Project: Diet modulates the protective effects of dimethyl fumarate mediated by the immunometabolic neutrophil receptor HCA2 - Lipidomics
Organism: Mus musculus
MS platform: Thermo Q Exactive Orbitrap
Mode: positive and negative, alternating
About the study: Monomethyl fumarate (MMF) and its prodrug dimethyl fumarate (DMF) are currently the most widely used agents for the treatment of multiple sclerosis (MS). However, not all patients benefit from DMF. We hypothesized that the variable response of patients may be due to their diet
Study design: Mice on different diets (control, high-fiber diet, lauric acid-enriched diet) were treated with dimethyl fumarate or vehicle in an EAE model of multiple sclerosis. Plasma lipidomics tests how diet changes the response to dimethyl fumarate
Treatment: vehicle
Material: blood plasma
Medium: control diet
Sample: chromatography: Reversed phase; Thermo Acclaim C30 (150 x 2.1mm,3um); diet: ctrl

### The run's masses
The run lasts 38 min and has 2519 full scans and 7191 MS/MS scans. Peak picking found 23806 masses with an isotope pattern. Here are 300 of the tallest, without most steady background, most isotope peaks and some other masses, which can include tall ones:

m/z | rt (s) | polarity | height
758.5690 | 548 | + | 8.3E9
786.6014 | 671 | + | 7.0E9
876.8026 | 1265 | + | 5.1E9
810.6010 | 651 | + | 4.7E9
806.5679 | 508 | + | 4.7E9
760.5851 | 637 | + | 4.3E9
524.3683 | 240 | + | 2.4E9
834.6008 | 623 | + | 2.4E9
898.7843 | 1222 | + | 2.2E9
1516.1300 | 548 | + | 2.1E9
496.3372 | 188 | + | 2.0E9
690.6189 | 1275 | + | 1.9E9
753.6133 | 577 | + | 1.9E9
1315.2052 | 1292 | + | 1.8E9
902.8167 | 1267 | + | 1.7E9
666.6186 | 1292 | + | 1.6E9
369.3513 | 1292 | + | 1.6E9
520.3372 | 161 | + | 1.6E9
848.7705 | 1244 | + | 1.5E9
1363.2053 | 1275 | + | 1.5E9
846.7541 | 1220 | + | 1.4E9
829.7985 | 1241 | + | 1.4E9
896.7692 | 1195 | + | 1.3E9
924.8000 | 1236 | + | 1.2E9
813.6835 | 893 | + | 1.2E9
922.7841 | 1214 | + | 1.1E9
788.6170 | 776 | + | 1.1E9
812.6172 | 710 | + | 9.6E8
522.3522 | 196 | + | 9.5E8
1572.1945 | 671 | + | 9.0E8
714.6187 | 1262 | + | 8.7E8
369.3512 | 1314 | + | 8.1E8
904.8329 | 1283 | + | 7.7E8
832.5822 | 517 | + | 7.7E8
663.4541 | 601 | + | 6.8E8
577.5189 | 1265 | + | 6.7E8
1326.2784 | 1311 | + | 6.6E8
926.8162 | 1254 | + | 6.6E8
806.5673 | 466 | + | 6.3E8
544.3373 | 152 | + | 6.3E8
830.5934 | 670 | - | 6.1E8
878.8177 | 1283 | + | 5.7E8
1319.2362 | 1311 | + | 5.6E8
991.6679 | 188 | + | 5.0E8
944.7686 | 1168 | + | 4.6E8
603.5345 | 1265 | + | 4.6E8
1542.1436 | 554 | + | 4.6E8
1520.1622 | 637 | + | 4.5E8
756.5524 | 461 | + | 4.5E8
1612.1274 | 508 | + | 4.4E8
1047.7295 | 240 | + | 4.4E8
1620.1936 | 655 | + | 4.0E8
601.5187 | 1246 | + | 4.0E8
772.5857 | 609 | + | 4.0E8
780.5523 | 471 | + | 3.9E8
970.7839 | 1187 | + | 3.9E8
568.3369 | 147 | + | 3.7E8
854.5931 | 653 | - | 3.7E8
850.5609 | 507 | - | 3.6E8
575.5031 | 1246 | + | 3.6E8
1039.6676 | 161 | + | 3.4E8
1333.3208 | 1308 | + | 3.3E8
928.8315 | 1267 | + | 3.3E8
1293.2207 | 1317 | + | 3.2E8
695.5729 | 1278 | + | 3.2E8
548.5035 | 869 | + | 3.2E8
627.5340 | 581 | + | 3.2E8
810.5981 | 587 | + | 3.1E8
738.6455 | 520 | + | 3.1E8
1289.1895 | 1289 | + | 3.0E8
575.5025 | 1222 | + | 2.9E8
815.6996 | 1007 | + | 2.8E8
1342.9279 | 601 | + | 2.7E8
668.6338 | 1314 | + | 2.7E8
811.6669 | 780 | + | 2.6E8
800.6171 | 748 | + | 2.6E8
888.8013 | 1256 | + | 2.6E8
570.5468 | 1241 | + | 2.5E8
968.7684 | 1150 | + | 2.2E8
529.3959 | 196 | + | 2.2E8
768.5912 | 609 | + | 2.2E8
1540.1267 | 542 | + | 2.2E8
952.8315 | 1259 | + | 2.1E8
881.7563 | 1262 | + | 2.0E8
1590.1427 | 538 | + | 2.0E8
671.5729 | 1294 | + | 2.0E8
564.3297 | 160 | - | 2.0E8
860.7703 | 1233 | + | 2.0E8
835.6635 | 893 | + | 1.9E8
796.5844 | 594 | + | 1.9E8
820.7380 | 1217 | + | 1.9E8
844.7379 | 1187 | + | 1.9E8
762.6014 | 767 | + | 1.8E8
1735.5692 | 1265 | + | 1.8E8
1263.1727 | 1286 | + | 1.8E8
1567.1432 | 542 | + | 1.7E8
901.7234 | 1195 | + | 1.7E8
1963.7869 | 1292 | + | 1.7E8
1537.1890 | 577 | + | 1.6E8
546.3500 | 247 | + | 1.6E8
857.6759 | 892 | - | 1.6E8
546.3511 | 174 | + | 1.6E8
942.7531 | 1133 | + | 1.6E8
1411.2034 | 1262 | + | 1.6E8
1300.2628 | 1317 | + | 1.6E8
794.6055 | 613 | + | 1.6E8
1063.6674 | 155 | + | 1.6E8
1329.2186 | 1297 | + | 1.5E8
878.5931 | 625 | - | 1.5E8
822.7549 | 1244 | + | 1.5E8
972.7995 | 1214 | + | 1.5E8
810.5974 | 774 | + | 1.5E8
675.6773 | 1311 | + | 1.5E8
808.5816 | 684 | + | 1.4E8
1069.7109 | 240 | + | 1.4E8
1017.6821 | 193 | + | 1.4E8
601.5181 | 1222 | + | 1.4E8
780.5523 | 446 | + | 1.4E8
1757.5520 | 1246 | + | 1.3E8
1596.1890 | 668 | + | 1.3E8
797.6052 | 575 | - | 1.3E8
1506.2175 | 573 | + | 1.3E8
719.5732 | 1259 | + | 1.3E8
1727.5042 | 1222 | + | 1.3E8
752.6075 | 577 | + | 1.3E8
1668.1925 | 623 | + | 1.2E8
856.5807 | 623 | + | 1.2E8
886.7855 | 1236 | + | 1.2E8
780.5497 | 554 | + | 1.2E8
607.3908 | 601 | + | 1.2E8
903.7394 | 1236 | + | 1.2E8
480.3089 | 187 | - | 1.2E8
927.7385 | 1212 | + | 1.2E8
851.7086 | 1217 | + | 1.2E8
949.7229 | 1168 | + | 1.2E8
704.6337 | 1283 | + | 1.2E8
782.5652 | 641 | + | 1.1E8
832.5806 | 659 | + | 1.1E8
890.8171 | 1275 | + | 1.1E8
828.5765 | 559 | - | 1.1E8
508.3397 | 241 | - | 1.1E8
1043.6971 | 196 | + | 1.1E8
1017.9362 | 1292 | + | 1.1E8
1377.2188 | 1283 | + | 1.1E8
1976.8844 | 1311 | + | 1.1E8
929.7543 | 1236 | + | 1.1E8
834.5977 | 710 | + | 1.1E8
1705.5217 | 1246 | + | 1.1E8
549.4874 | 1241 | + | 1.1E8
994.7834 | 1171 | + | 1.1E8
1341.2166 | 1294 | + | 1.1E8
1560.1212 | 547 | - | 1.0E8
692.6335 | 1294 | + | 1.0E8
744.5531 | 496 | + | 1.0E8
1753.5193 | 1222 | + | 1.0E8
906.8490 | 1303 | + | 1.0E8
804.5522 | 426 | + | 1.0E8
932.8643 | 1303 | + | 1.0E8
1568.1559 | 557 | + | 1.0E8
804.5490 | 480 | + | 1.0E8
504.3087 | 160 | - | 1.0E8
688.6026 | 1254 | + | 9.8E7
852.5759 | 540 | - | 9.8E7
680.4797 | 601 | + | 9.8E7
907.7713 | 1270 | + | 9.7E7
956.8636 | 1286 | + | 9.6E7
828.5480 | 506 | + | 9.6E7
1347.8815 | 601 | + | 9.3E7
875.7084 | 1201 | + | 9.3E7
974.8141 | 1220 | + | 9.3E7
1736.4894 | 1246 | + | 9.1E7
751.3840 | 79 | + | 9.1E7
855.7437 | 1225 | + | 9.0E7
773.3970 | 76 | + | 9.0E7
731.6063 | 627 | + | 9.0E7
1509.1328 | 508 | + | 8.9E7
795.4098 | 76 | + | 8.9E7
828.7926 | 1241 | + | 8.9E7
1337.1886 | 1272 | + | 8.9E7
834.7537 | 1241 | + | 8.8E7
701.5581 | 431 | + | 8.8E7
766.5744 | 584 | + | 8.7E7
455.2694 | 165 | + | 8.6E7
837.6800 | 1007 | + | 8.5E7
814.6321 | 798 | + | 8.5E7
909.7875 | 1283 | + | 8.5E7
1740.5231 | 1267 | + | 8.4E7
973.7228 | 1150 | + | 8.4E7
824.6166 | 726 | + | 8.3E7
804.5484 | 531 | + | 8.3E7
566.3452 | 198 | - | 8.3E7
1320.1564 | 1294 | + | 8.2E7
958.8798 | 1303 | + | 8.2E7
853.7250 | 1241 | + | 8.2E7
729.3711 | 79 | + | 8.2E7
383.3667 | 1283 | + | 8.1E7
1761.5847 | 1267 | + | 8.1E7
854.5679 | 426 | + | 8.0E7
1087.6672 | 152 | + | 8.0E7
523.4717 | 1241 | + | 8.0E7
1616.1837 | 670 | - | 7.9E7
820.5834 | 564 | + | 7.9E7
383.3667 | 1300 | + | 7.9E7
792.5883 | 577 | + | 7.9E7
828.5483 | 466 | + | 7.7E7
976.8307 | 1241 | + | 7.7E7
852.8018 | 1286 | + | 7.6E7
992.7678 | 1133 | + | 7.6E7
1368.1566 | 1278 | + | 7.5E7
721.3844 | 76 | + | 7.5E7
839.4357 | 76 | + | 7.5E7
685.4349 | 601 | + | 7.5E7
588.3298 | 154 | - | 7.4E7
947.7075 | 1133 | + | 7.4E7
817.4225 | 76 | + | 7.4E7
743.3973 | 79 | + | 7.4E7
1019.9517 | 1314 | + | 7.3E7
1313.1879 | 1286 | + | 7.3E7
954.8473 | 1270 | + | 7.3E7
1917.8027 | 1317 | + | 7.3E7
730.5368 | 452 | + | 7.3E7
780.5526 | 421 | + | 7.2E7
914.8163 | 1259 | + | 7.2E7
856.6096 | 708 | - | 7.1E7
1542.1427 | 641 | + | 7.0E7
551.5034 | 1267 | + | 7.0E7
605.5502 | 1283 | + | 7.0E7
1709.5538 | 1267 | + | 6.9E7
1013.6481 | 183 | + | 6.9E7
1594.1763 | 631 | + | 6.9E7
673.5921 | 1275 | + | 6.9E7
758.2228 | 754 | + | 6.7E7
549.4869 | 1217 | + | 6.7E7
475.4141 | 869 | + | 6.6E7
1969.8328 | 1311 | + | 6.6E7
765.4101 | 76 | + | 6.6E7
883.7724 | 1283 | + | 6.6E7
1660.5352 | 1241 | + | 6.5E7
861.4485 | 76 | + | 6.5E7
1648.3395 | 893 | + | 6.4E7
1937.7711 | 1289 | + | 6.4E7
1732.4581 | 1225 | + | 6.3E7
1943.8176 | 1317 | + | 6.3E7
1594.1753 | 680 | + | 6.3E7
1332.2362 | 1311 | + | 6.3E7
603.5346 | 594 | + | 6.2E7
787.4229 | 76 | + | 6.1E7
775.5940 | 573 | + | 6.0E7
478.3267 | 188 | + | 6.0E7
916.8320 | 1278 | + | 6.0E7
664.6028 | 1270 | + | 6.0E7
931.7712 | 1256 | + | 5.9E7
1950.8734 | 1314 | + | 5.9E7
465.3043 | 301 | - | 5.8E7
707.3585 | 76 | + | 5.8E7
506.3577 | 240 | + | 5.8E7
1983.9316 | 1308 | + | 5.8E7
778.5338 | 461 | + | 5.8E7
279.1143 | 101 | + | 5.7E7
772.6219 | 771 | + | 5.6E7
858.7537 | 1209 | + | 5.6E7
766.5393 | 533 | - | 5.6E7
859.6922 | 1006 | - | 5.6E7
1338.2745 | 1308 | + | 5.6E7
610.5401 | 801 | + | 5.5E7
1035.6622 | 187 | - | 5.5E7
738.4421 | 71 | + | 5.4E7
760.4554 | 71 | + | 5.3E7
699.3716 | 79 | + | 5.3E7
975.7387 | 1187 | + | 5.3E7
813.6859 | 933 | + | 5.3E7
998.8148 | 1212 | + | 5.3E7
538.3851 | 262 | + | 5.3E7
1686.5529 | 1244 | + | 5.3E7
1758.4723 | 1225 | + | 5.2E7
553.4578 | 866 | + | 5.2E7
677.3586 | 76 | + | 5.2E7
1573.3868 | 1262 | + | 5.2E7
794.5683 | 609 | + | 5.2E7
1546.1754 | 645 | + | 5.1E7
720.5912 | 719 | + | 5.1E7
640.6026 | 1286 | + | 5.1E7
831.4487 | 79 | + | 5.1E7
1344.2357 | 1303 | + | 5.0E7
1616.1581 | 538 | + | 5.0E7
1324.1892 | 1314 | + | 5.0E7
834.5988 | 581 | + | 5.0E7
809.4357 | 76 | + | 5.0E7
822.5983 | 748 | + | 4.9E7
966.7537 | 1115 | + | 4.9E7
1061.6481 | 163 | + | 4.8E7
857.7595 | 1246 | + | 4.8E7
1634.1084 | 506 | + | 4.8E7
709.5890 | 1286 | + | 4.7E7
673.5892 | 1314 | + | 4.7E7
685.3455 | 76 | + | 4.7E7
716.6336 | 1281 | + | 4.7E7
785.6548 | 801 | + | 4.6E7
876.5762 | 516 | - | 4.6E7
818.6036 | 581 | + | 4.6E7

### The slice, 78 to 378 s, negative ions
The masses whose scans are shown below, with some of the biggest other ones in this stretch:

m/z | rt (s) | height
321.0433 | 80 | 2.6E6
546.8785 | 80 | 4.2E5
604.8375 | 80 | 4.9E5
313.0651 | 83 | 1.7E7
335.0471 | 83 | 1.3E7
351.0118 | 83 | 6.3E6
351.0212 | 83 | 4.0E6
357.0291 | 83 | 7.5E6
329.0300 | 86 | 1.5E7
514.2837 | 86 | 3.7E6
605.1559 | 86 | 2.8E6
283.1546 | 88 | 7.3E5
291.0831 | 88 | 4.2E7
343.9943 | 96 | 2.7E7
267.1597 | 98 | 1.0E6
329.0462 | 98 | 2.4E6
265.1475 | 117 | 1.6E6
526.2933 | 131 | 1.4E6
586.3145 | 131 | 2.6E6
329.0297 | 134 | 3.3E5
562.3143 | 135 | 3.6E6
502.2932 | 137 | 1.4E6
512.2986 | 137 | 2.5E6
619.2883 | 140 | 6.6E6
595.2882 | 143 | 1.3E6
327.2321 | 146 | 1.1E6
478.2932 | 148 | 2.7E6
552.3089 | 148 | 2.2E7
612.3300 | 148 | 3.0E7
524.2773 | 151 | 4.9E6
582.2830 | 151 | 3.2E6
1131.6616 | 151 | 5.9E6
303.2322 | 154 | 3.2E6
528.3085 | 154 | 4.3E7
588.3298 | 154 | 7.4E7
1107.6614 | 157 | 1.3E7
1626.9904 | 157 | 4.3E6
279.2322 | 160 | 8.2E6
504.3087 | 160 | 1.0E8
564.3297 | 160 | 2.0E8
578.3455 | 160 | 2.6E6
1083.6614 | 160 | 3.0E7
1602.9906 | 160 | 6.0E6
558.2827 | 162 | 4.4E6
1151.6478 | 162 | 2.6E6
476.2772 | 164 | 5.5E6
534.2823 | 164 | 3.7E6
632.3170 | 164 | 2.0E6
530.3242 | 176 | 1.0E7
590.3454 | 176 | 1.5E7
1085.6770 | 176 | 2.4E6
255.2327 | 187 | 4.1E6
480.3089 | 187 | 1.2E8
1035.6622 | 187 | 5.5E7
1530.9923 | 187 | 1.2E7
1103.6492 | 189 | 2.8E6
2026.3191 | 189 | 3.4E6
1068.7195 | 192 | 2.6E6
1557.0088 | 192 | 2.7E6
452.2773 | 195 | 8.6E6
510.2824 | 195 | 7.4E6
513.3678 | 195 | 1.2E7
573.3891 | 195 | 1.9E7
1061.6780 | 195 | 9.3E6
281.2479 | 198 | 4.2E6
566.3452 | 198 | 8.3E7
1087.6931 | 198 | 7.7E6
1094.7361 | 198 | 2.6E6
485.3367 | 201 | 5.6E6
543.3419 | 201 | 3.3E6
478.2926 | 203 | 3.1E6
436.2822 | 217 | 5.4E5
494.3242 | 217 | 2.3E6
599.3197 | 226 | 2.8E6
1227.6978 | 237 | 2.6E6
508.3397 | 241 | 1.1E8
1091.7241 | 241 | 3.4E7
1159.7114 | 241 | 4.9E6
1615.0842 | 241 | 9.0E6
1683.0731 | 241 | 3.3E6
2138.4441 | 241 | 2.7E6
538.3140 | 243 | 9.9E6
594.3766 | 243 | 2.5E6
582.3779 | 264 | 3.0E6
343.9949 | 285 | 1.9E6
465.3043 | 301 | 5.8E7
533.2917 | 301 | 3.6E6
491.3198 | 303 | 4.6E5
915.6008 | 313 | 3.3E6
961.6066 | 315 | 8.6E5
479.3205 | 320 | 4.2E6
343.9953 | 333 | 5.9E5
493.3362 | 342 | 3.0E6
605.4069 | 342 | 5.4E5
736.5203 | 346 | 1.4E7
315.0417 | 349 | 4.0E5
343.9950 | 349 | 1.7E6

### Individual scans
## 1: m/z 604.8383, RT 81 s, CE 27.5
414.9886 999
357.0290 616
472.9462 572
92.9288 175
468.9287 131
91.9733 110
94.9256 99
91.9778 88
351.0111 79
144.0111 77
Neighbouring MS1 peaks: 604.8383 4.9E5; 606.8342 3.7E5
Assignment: Reads as inorganic or metal-containing ion. Estimated probability 0.65.

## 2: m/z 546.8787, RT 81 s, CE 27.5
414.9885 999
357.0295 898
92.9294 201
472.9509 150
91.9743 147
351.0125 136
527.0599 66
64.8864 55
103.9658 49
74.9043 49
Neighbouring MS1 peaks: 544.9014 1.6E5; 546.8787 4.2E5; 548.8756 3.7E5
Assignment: Reads as inorganic or metal-containing ion. Estimated probability 0.65.

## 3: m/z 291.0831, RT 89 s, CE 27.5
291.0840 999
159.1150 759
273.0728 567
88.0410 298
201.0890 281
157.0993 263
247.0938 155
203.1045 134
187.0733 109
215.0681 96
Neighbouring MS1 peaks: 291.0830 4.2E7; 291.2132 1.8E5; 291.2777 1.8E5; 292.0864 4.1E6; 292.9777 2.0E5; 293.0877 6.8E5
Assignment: C10H16N2O8, seen as [M-H]-. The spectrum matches EDTA, O=C(O)CN(CCN(CC(=O)O)CC(=O)O)CC(=O)O (MSI level 2). Class: Carboxylic acids and derivatives.
Annotated peaks: 291.0840 C10H15N2O8- precursor | 273.0728 C10H13N2O7- (H2O lost) | 247.0938 C9H15N2O6- (CO2 lost) | 215.0681 C8H11N2O5- (C2H4O3 lost) | 203.1045 C8H15N2O4- (C2O4 lost) | 201.0890 C8H13N2O4- (C2H2O4 lost) | 187.0733 C7H11N2O4- | 159.1150 C7H15N2O2- | 157.0993 C7H13N2O2- | 88.0410 C3H6NO2-

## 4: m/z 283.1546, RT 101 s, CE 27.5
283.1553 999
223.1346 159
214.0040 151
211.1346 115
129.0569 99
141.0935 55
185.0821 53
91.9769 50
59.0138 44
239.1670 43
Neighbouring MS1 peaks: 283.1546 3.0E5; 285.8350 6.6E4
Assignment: Ion formula C15H23O5-; adduct and structure open. Estimated probability 0.93.
Annotated peaks: 283.1553 C15H23O5- precursor | 239.1670 C14H23O3- (CO2 lost) | 223.1346 C13H19O3- (C2H4O2 lost) | 211.1346 C12H19O3- (C3H4O2 lost) | 185.0821 C9H13O4- (C6H10O lost) | 141.0935 C8H13O2- | 129.0569 C6H9O3- | 59.0138 C2H3O2-

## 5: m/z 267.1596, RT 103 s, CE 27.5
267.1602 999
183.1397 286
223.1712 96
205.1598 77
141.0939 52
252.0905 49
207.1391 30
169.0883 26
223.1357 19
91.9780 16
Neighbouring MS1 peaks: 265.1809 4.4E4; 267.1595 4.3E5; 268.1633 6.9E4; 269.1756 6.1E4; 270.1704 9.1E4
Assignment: Ion formula C15H23O4-; adduct and structure open. Estimated probability 1.00.
Annotated peaks: 267.1602 C15H23O4- precursor | 223.1712 C14H23O2- (CO2 lost) | 223.1357 C13H19O3- (C2H4O lost) | 207.1391 C13H19O2- (C2H4O2 lost) | 205.1598 C14H21O- (CH2O3 lost) | 183.1397 C11H19O2- (C4H4O2 lost) | 169.0883 C9H13O3- (C6H10O lost)

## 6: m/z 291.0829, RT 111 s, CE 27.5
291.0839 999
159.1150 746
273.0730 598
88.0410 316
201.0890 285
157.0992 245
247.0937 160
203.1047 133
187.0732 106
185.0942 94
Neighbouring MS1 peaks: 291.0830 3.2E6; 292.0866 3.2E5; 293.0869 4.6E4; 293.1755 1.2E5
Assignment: Putatively EDTA (C10H16N2O8, [M-H]-): O=C(O)CN(CCN(CC(=O)O)CC(=O)O)CC(=O)O. Compound class: Carboxylic acids and derivatives.
Annotated peaks: 291.0839 C10H15N2O8- precursor | 273.0730 C10H13N2O7- (H2O lost) | 247.0937 C9H15N2O6- (CO2 lost) | 203.1047 C8H15N2O4- (C2O4 lost) | 201.0890 C8H13N2O4- (C2H2O4 lost) | 187.0732 C7H11N2O4- | 185.0942 C8H13N2O3- | 159.1150 C7H15N2O2- | 157.0992 C7H13N2O2- | 88.0410 C3H6NO2-

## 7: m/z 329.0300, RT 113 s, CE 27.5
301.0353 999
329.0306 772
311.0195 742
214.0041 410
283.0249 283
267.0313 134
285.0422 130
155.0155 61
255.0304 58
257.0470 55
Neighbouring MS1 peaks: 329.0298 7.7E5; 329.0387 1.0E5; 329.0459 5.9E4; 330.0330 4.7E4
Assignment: Ion formula C16H9O8-; adduct and structure open. Estimated probability 0.98.
Annotated peaks: 329.0306 C16H9O8- precursor | 301.0353 C15H9O7- (CO lost) | 285.0422 C15H9O6- (CO2 lost) | 257.0470 C14H9O5- (C2O3 lost)

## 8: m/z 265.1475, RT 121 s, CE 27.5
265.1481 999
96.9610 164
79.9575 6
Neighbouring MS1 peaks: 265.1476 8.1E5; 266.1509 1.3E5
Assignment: [M-H]- of C12H26O4S: Dodecyl sulfate, CCCCCCCCCCCCOS(=O)(=O)O, or an isomer much like it. Estimated probability 0.91. Likely class: Organic sulfuric acids and derivatives.
Annotated peaks: 265.1481 C12H25O4S- precursor | 96.9610 HO4S-

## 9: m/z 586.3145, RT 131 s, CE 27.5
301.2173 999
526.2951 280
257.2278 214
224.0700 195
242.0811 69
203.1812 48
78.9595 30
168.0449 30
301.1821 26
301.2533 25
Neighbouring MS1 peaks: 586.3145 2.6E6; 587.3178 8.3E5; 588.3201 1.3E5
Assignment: LPC 20:5, C28H48NO7P, [M+HCOO]-; lysophosphatidylcholine by its class-specific fragments.
Annotated peaks: 526.2951 C27H45NO7P- (C2H4O2 lost) | 301.2173 C20H29O2- | 257.2278 C19H29- | 242.0811 C7H17NO6P- | 224.0700 C7H15NO5P- | 203.1812 C15H23-

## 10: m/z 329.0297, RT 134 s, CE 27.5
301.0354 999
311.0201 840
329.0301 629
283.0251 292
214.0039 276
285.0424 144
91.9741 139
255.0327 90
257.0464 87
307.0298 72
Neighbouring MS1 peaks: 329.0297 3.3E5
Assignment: Ion formula C16H9O8-; adduct and structure open. Estimated probability 0.98.
Annotated peaks: 329.0301 C16H9O8- precursor | 301.0354 C15H9O7- (CO lost) | 285.0424 C15H9O6- (CO2 lost) | 257.0464 C14H9O5- (C2O3 lost)

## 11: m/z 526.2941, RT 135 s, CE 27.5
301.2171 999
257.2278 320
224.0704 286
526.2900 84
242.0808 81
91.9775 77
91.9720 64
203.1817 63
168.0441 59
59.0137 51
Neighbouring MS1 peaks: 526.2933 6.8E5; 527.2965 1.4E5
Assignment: Appears at about the same time as scan 9, whose fragments include this mass, so it may be a piece broken off in the ion source. From this scan alone: Ion formula C27H45NO7P-; adduct and structure open. Estimated probability 0.99. Likely class: Glycerophospholipids.
Annotated peaks: 526.2900 C27H45NO7P- precursor | 301.2171 C20H29O2- | 257.2278 C19H29- | 242.0808 C7H17NO6P- | 224.0704 C7H15NO5P- | 203.1817 C15H23- | 168.0441 C4H11NO4P- | 59.0137 C2H3O2-

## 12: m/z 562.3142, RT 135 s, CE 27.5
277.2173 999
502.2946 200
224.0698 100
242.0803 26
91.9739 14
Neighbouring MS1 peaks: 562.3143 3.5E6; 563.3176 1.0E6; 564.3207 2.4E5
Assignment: [M+HCOO]- of LPC 18:3, C26H48NO7P (rule-based lipid annotation).
Annotated peaks: 502.2946 C25H45NO7P- (C2H4O2 lost) | 277.2173 C18H29O2- | 224.0698 C7H15NO5P-

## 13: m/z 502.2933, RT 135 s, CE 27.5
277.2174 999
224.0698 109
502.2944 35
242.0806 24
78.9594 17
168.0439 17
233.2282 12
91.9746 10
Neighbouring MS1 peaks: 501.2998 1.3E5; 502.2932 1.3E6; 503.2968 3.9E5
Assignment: Appears at about the same time as scan 12, which has this ion among its fragments, so it may be a piece formed before the scan. Going by this scan only: Likely formula C25H46NO7P ([M-H]-, ion C25H45NO7P-). Estimated probability 0.99. Likely class: Glycerophospholipids.
Chance of each structure for C25H46NO7P [M-H]-: 0.43 CCC=CCC=CCC=CCCCCCCCC(=O)OCC(O)COP(=O)(O)OCCN(C)C | 0.57 something else
Annotated peaks: 502.2944 C25H45NO7P- precursor | 277.2174 C18H29O2- | 224.0698 C7H15NO5P-

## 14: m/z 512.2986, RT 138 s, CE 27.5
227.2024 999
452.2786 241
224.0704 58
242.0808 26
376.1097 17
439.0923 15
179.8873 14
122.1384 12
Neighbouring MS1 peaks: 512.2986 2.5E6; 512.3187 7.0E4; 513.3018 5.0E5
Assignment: lysophosphatidylcholine; LPC 14:0; C22H46NO7P; [M+HCOO]-.
Annotated peaks: 452.2786 C21H43NO7P- (C2H4O2 lost) | 227.2024 C14H27O2- | 224.0704 C7H15NO5P-

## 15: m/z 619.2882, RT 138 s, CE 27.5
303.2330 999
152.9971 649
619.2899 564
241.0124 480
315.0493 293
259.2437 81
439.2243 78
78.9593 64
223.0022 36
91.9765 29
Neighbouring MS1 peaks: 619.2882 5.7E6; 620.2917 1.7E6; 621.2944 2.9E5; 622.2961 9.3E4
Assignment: LPI 20:4, C29H49O12P, [M-H]-; lysophosphatidylinositol by its class-specific fragments.
Annotated peaks: 619.2899 C29H48O12P- precursor | 439.2243 C23H36O6P- | 315.0493 C9H16O10P- | 303.2330 C20H31O2- | 259.2437 C19H31- | 241.0124 C6H10O8P- | 152.9971 C3H6O5P- | 78.9593 O3P-

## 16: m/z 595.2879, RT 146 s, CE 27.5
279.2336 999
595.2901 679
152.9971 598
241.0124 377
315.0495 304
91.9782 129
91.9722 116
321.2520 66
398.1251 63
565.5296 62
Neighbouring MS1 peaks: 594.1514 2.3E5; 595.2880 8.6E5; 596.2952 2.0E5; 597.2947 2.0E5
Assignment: lysophosphatidylinositol; LPI 18:2; C27H49O12P; [M-H]-.
Annotated peaks: 595.2901 C27H48O12P- precursor | 315.0495 C9H16O10P- | 279.2336 C18H31O2- | 241.0124 C6H10O8P- | 152.9971 C3H6O5P-

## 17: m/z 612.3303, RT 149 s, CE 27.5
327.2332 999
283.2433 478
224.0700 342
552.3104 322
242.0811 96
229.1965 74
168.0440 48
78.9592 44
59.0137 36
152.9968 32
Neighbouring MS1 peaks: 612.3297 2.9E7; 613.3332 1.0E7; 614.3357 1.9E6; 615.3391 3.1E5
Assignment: [M+HCOO]- of LPC 22:6, C30H50NO7P (rule-based lipid annotation).
Annotated peaks: 552.3104 C29H47NO7P- (C2H4O2 lost) | 283.2433 C21H31- | 229.1965 C17H25- | 224.0700 C7H15NO5P- | 168.0440 C4H11NO4P- | 78.9592 O3P-

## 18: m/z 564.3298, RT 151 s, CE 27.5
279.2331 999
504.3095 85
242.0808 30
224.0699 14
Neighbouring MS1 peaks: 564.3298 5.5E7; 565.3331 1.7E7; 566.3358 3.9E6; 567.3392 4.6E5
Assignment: Likely formula C26H50NO7P ([M+HCOO]-, ion C27H51NO9P-). Estimated probability 1.00. Likely class: Glycerophospholipids.
Annotated peaks: 504.3095 C25H47NO7P- (C2H4O2 lost) | 279.2331 C18H31O2-

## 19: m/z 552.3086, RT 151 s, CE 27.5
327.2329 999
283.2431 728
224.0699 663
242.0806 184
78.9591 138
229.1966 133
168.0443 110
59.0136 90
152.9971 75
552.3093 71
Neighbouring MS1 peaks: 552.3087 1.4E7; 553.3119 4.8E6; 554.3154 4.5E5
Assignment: Elutes with scan 17, whose fragments include this mass, so it may be a piece broken off in the ion source. Going by this scan only: Ion formula C29H47NO7P-; adduct and structure open. Estimated probability 0.97. Likely class: Glycerophospholipids.
Annotated peaks: 552.3093 C29H47NO7P- precursor | 283.2431 C21H31- | 242.0806 C7H17NO6P- | 229.1966 C17H25- | 224.0699 C7H15NO5P- | 168.0443 C4H11NO4P- | 152.9971 C3H6O5P- | 78.9591 O3P- | 59.0136 C2H3O2-

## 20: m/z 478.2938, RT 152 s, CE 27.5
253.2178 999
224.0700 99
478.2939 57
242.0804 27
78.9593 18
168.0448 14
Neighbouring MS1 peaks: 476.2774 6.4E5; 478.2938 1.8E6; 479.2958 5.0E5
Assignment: Likely formula C23H46NO7P ([M-H]-, ion C23H45NO7P-). Estimated probability 0.99. Likely class: Glycerophospholipids.
Chance of each structure for C23H46NO7P [M-H]-: 0.15 CCCCCCC=CCCCCCCCC(=O)OCC(O)COP(=O)(O)OCCN(C)C (in silico) | 0.85 something else
Annotated peaks: 478.2939 C23H45NO7P- precursor | 253.2178 C16H29O2- | 224.0700 C7H15NO5P-

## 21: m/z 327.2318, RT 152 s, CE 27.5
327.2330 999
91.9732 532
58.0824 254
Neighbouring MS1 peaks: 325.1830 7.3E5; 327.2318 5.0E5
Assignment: Elutes with scan 17, whose fragments include this mass, so it may be a piece broken off in the ion source. Going by this scan only: Ion formula probably C22H31O2-. This scan alone may not settle the call.

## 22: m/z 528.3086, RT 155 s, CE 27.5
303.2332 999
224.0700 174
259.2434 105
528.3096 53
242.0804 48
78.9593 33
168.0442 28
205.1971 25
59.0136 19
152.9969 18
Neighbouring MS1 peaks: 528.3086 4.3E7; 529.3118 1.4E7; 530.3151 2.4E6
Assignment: Ion formula C27H47NO7P-; adduct and structure open. Estimated probability 1.00. Likely class: Glycerophospholipids.
Annotated peaks: 528.3096 C27H47NO7P- precursor | 303.2332 C20H31O2- | 259.2434 C19H31- | 242.0804 C7H17NO6P- | 224.0700 C7H15NO5P-

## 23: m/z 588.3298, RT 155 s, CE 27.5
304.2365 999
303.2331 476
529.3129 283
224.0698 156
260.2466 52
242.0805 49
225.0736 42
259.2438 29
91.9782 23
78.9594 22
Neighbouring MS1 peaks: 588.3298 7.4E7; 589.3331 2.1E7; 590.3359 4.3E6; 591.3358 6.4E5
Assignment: Ion formula probably C29H51NO9P-. Much of the strong signal is not assigned to this ion.

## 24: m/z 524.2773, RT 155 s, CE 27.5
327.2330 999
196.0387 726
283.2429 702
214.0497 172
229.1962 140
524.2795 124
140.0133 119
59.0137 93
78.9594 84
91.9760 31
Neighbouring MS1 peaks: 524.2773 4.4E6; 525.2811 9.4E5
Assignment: LPE 22:6, C27H44NO7P, [M-H]-; lysophosphatidylethanolamine by its class-specific fragments.
Annotated peaks: 524.2795 C27H43NO7P- precursor | 283.2429 C21H31- | 229.1962 C17H25- | 214.0497 C5H13NO6P- | 196.0387 C5H11NO5P- | 140.0133 C2H7NO4P- | 78.9594 O3P- | 59.0137 C2H3O2-

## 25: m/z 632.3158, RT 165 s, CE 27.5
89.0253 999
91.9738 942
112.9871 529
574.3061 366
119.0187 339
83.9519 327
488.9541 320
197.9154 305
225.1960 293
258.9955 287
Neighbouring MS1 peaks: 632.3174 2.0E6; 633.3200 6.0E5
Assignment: This mass peaks at the same time as that of scan 18, and the two masses fit one molecule, C26H50NO7P, as [M+HCOO]- there and [M+HCOO+HCOONa]- here. The ion is then C28H52NNaO11P-.

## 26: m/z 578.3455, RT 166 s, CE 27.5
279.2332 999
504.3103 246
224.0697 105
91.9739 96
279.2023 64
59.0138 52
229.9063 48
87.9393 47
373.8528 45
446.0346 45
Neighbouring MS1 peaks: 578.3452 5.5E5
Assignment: Probably LPC 18:2, C26H50NO7P, as [M+CH3COO]-. Estimated probability 0.83.
Annotated peaks: 504.3103 C25H47NO7P- (C3H6O2 lost) | 279.2332 C18H31O2- | 224.0697 C7H15NO5P- | 59.0138 C2H3O2-

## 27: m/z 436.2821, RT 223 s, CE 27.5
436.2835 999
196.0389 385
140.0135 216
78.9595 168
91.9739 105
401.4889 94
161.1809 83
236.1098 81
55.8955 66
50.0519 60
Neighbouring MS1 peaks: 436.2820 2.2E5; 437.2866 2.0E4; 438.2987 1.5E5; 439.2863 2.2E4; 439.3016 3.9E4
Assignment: Probably LPE O-16:1, C21H44NO6P, as [M-H]-.

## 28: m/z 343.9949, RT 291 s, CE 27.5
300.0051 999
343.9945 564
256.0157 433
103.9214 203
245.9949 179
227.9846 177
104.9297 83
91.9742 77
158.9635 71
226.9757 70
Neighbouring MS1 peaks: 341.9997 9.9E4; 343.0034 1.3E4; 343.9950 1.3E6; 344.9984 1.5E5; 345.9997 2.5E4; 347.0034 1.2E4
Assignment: Tentative formulas, best first: C8H12NO10P2- 0.34. Mass differences fit CO2 to 300.0051.

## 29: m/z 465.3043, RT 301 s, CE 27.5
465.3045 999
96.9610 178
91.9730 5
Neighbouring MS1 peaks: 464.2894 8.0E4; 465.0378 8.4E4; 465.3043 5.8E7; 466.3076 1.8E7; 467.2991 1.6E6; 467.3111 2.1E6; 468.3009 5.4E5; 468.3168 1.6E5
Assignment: Likely cholesterol sulfate, CC(C)CCCC(C)C1CCC2C3CC=C4CC(OS(=O)(=O)O)CCC4(C)C3CCC12C or a close isomer (C27H46O4S, [M-H]-). Estimated probability 0.79. Likely class: Steroids and steroid derivatives.
Chance of each structure for C27H46O4S [M-H]-: 0.41 cholesterol sulfate, CC(C)CCCC(C)C1CCC2C3CC=C4CC(OS(=O)(=O)O)CCC4(C)C3CCC12C | 0.05 CC(CCC(C)(C)C)C1CCC2C3CC=C4CC(OS(=O)(=O)O)CCC4(C)C3CCC12C | 0.54 something else
Annotated peaks: 465.3045 C27H45O4S- precursor | 96.9610 HO4S-

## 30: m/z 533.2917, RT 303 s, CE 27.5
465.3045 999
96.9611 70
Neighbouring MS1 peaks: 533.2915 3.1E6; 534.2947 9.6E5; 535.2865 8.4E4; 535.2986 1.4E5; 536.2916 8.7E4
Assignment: Comes out with scan 29, and the two masses fit one molecule, C27H46O4S, as [M-H]- there and [M-H+HCOONa]- here. Likely cholesterol sulfate, CC(C)CCCC(C)C1CCC2C3CC=C4CC(OS(=O)(=O)O)CCC4(C)C3CCC12C or a close isomer (C27H46O4S, [M-H+HCOONa]-). Estimated probability 0.73. Likely class: Steroids and steroid derivatives. Another ion of the same compound would help confirm this.
Annotated peaks: 96.9611 HO4S-

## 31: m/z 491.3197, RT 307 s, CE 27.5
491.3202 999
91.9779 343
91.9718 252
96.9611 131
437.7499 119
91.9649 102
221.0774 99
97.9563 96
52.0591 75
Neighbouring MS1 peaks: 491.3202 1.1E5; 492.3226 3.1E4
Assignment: Ion formula probably C29H47O4S-. This scan alone may not settle the call.

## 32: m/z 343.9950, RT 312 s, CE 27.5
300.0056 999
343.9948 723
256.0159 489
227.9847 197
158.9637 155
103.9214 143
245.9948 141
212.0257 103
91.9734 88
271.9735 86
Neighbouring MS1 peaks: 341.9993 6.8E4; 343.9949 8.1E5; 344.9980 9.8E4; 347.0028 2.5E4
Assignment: Mass differences fit CO2 to 300.0056.

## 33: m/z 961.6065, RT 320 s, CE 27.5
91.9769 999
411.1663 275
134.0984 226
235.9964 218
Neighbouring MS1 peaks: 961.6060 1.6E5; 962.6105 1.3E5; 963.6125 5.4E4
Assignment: Ion formula C57H85O12-; adduct and structure open. Another ion of the same compound would help confirm this. Much of the strong signal is not assigned to this ion.

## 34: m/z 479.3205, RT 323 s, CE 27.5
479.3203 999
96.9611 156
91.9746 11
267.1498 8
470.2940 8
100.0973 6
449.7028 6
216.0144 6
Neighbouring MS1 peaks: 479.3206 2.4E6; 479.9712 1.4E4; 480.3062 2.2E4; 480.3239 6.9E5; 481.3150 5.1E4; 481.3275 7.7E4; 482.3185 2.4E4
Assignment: Likely CC(C)C(C)CCC(C)C1CCC2C3CC=C4CC(OS(=O)(=O)O)CCC4(C)C3CCC12C or a close isomer (C28H48O4S, [M-H]-). Estimated probability 0.72. Likely class: Steroids and steroid derivatives.
Chance of each structure for C28H48O4S [M-H]-: 0.16 CC(C)C(C)CCC(C)C1CCC2C3CC=C4CC(OS(=O)(=O)O)CCC4(C)C3CCC12C | 0.06 CC1CCC2(C)C(=CCC3C2CCC2(C)C(C(C)CCC(OS(=O)(=O)O)C(C)C)CCC32)C1 | 0.06 CC(C)CCCC(C)C1CCC2C1(C)CCC1C3(C)CCC(OS(=O)(=O)O)CC3=CCC12C | 0.05 C=C(CCC(C)C1CCC2C3CCC4CC(OS(=O)(=O)O)CCC4(C)C3CCC12C)C(C)C | 0.67 something else
Annotated peaks: 479.3203 C28H47O4S- precursor | 96.9611 HO4S-

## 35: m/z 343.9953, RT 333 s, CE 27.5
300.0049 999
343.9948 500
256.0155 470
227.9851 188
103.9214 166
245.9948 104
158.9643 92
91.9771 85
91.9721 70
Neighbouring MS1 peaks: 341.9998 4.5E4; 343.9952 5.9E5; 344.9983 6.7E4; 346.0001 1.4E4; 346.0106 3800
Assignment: Tentative formulas, best first: C7H11N3O9PS- 0.22. Mass differences fit CO2 to 300.0049.

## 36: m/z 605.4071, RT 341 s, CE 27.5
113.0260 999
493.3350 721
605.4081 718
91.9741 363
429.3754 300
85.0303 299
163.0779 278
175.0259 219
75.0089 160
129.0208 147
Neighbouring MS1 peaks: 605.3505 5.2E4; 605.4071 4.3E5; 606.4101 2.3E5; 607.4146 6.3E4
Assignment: Ion formula probably C35H57O8-. Estimated probability 0.87.
Annotated peaks: 605.4081 C35H57O8- precursor | 493.3350 C32H45O4- | 429.3754 C29H49O2- | 175.0259 C6H7O6- | 163.0779 C10H11O2- | 129.0208 C5H5O4- | 113.0260 C5H5O3- | 85.0303 C4H5O2- | 75.0089 C2H3O3-

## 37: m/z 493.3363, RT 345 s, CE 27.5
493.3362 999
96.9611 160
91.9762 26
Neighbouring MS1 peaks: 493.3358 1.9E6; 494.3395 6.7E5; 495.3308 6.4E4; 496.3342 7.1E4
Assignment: Tentatively beta-Sitosteryl sulfate, CCC(CCC(C)C1CCC2C3CC=C4CC(OS(=O)(=O)O)CCC4(C)C3CCC12C)C(C)C or a related isomer (C29H50O4S, [M-H]-). Estimated probability 0.51. Likely class: Steroids and steroid derivatives.
Chance of each structure for C29H50O4S [M-H]-: 0.17 beta-Sitosteryl sulfate, CCC(CCC(C)C1CCC2C3CC=C4CC(OS(=O)(=O)O)CCC4(C)C3CCC12C)C(C)C | 0.04 CC(C)CCCC(C)C1CCC2(C)C3CC=C4CC(OS(=O)(=O)O)CCC4(C)C3(C)CCC12C | 0.79 something else
Annotated peaks: 493.3362 C29H49O4S- precursor | 96.9611 HO4S-

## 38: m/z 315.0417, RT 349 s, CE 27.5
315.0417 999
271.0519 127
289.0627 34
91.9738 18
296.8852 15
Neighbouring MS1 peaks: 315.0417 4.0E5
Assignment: Likely formula C18H8N2O4 ([M-H]-, ion C18H7N2O4-). This scan alone may not settle the call. Estimated probability 0.73.
Chance of each structure for C18H8N2O4 [M-H]-: 0.07 9-(dicyanomethylidene)fluorene-2,7-dicarboxylic acid, N#CC(C#N)=C1c2cc(C(=O)O)ccc2-c2ccc(C(=O)O)cc21 | 0.03 O=C1NC(=O)c2c3ccccc3c3c4c(ccc1c24)C(=O)NC3=O (in silico) | 0.90 something else

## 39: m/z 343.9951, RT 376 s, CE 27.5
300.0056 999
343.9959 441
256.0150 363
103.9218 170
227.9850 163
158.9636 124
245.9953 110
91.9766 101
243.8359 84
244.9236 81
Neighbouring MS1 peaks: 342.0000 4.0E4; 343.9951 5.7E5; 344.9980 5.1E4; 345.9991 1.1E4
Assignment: Tentative formulas, best first: C7H11N3O9PS- 0.17. Mass differences fit CO2 to 300.0056.

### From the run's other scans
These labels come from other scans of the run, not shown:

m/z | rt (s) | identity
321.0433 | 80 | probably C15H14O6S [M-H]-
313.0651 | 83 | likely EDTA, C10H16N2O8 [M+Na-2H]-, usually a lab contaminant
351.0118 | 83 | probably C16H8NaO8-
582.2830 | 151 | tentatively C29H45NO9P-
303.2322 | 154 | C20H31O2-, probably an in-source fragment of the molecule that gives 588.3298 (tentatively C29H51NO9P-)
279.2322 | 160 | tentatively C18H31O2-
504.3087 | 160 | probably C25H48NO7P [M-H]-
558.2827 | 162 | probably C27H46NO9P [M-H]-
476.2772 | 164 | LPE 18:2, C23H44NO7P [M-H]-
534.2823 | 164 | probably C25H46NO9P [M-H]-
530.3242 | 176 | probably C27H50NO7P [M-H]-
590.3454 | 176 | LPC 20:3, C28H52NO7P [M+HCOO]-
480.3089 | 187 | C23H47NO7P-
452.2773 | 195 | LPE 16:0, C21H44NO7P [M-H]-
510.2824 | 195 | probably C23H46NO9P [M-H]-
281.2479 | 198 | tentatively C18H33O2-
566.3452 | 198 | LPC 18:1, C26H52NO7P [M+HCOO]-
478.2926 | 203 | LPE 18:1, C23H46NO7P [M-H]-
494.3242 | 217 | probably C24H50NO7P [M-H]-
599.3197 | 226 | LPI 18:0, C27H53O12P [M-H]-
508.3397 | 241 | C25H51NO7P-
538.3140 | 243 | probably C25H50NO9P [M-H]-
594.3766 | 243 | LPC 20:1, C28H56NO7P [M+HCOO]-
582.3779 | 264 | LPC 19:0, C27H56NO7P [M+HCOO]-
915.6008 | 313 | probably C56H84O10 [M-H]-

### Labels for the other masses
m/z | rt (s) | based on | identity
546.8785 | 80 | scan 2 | probably an inorganic or metal-containing ion
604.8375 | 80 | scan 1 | probably an inorganic or metal-containing ion
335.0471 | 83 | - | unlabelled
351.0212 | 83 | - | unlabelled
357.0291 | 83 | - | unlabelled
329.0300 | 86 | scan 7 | C16H9O8-
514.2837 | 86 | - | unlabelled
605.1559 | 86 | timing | probably [2M+Na-2H]- of the molecule that gives 291.0831 (putatively EDTA), usually a lab contaminant
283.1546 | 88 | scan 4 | C15H23O5-
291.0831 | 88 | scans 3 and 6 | putatively EDTA, C10H16N2O8 [M-H]-, usually a lab contaminant
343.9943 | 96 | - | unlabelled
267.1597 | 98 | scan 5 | C15H23O4-
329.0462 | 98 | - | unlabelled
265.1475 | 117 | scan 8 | Dodecyl sulfate or an isomer, C12H26O4S [M-H]-, usually a lab contaminant
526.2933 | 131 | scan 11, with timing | C27H45NO7P-, probably an in-source fragment of the molecule that gives 586.3145 (LPC 20:5)
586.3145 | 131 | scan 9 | LPC 20:5, C28H48NO7P [M+HCOO]-
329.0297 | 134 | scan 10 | C16H9O8-
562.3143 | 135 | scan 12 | LPC 18:3, C26H48NO7P [M+HCOO]-
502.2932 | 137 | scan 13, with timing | C25H45NO7P-, probably an in-source fragment of the molecule that gives 562.3143 (LPC 18:3)
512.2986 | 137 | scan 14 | LPC 14:0, C22H46NO7P [M+HCOO]-
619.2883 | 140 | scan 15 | LPI 20:4, C29H49O12P [M-H]-
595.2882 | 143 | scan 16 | LPI 18:2, C27H49O12P [M-H]-
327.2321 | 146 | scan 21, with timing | C22H31O2-, probably an in-source fragment of the molecule that gives 612.3300 (LPC 22:6)
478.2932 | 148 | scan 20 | probably C23H46NO7P [M-H]-
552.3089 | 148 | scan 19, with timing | C29H47NO7P-, probably an in-source fragment of the molecule that gives 612.3300 (LPC 22:6)
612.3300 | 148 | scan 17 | LPC 22:6, C30H50NO7P [M+HCOO]-
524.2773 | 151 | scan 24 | LPE 22:6, C27H44NO7P [M-H]-
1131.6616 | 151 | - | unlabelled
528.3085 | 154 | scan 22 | C27H47NO7P-
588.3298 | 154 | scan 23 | tentatively C29H51NO9P- (the spectrum may be mixed)
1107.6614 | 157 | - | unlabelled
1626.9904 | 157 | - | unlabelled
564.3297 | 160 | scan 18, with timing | probably [M+HCOO]- of the molecule that gives 578.3455 (likely LPC 18:2)
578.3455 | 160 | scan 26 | likely LPC 18:2, C26H50NO7P [M+CH3COO]-
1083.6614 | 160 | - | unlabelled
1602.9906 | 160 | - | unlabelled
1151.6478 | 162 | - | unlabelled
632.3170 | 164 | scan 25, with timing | tentatively C28H52NNaO11P-, though it may just be [M+CF3COO]- of the molecule that gives 578.3455 (likely LPC 18:2)
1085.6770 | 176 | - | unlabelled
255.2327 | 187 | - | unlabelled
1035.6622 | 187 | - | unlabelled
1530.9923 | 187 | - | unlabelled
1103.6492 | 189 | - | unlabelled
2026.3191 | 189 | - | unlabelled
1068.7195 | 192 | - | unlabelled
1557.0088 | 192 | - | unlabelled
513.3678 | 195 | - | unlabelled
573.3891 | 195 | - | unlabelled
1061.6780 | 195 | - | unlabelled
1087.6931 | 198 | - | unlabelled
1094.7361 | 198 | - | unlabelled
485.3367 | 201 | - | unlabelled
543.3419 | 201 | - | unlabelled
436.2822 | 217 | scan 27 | likely LPE O-16:1, C21H44NO6P [M-H]-
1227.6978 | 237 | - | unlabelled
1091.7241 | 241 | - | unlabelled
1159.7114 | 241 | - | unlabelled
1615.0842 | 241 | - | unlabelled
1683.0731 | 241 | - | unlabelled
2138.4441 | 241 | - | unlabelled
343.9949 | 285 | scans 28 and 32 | unlabelled
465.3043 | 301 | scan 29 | likely cholesterol sulfate or an isomer, C27H46O4S [M-H]-
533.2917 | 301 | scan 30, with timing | probably [M-H+HCOONa]- of the molecule that gives 465.3043 (likely cholesterol sulfate or an isomer)
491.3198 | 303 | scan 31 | tentatively C29H47O4S-
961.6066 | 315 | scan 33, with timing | probably [M+HCOO]- of the molecule that gives 915.6008 (C56H84O10)
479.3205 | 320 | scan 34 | likely CC(C)C(C)CCC(C)C1CCC2C3CC=C4CC(OS(=O)(=O)O)CCC4(C)C3CCC12C or an isomer, C28H48O4S [M-H]-
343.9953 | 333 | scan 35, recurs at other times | unlabelled (perhaps background, or a peak's tail)
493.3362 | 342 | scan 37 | tentatively beta-Sitosteryl sulfate or an isomer, C29H50O4S [M-H]-
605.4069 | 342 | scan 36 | tentatively C35H57O8-
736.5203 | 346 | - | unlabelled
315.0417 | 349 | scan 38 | probably C18H8N2O4 [M-H]-
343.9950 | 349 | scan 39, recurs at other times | unlabelled (perhaps background, or a peak's tail)

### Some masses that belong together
- At 88 s, 2 masses probably come from one molecule, putatively EDTA (C10H16N2O8), usually a lab contaminant: 291.0831 [M-H]- and 605.1559 [2M+Na-2H]-.
- At 131 s, 2 masses probably come from one molecule, LPC 20:5 (C28H48NO7P): 586.3145 [M+HCOO]- and 526.2933 fragment.
- At 135 s, 2 masses probably come from one molecule, LPC 18:3 (C26H48NO7P): 562.3143 [M+HCOO]- and 502.2932 fragment.
- At 148 s, 3 masses probably come from one molecule, LPC 22:6 (C30H50NO7P): 612.3300 [M+HCOO]-, 327.2321 fragment and 552.3089 fragment.
- At 160 s, 2 masses probably come from one molecule, likely LPC 18:2 (C26H50NO7P): 578.3455 [M+CH3COO]- and 564.3297 [M+HCOO]-.
- At 301 s, 2 masses probably come from one molecule, likely cholesterol sulfate or an isomer (C27H46O4S): 465.3043 [M-H]- and 533.2917 [M-H+HCOONa]-.
- At 313 s, 2 masses probably come from one molecule, C56H84O10: 915.6008 [M-H]- and 961.6066 [M+HCOO]-.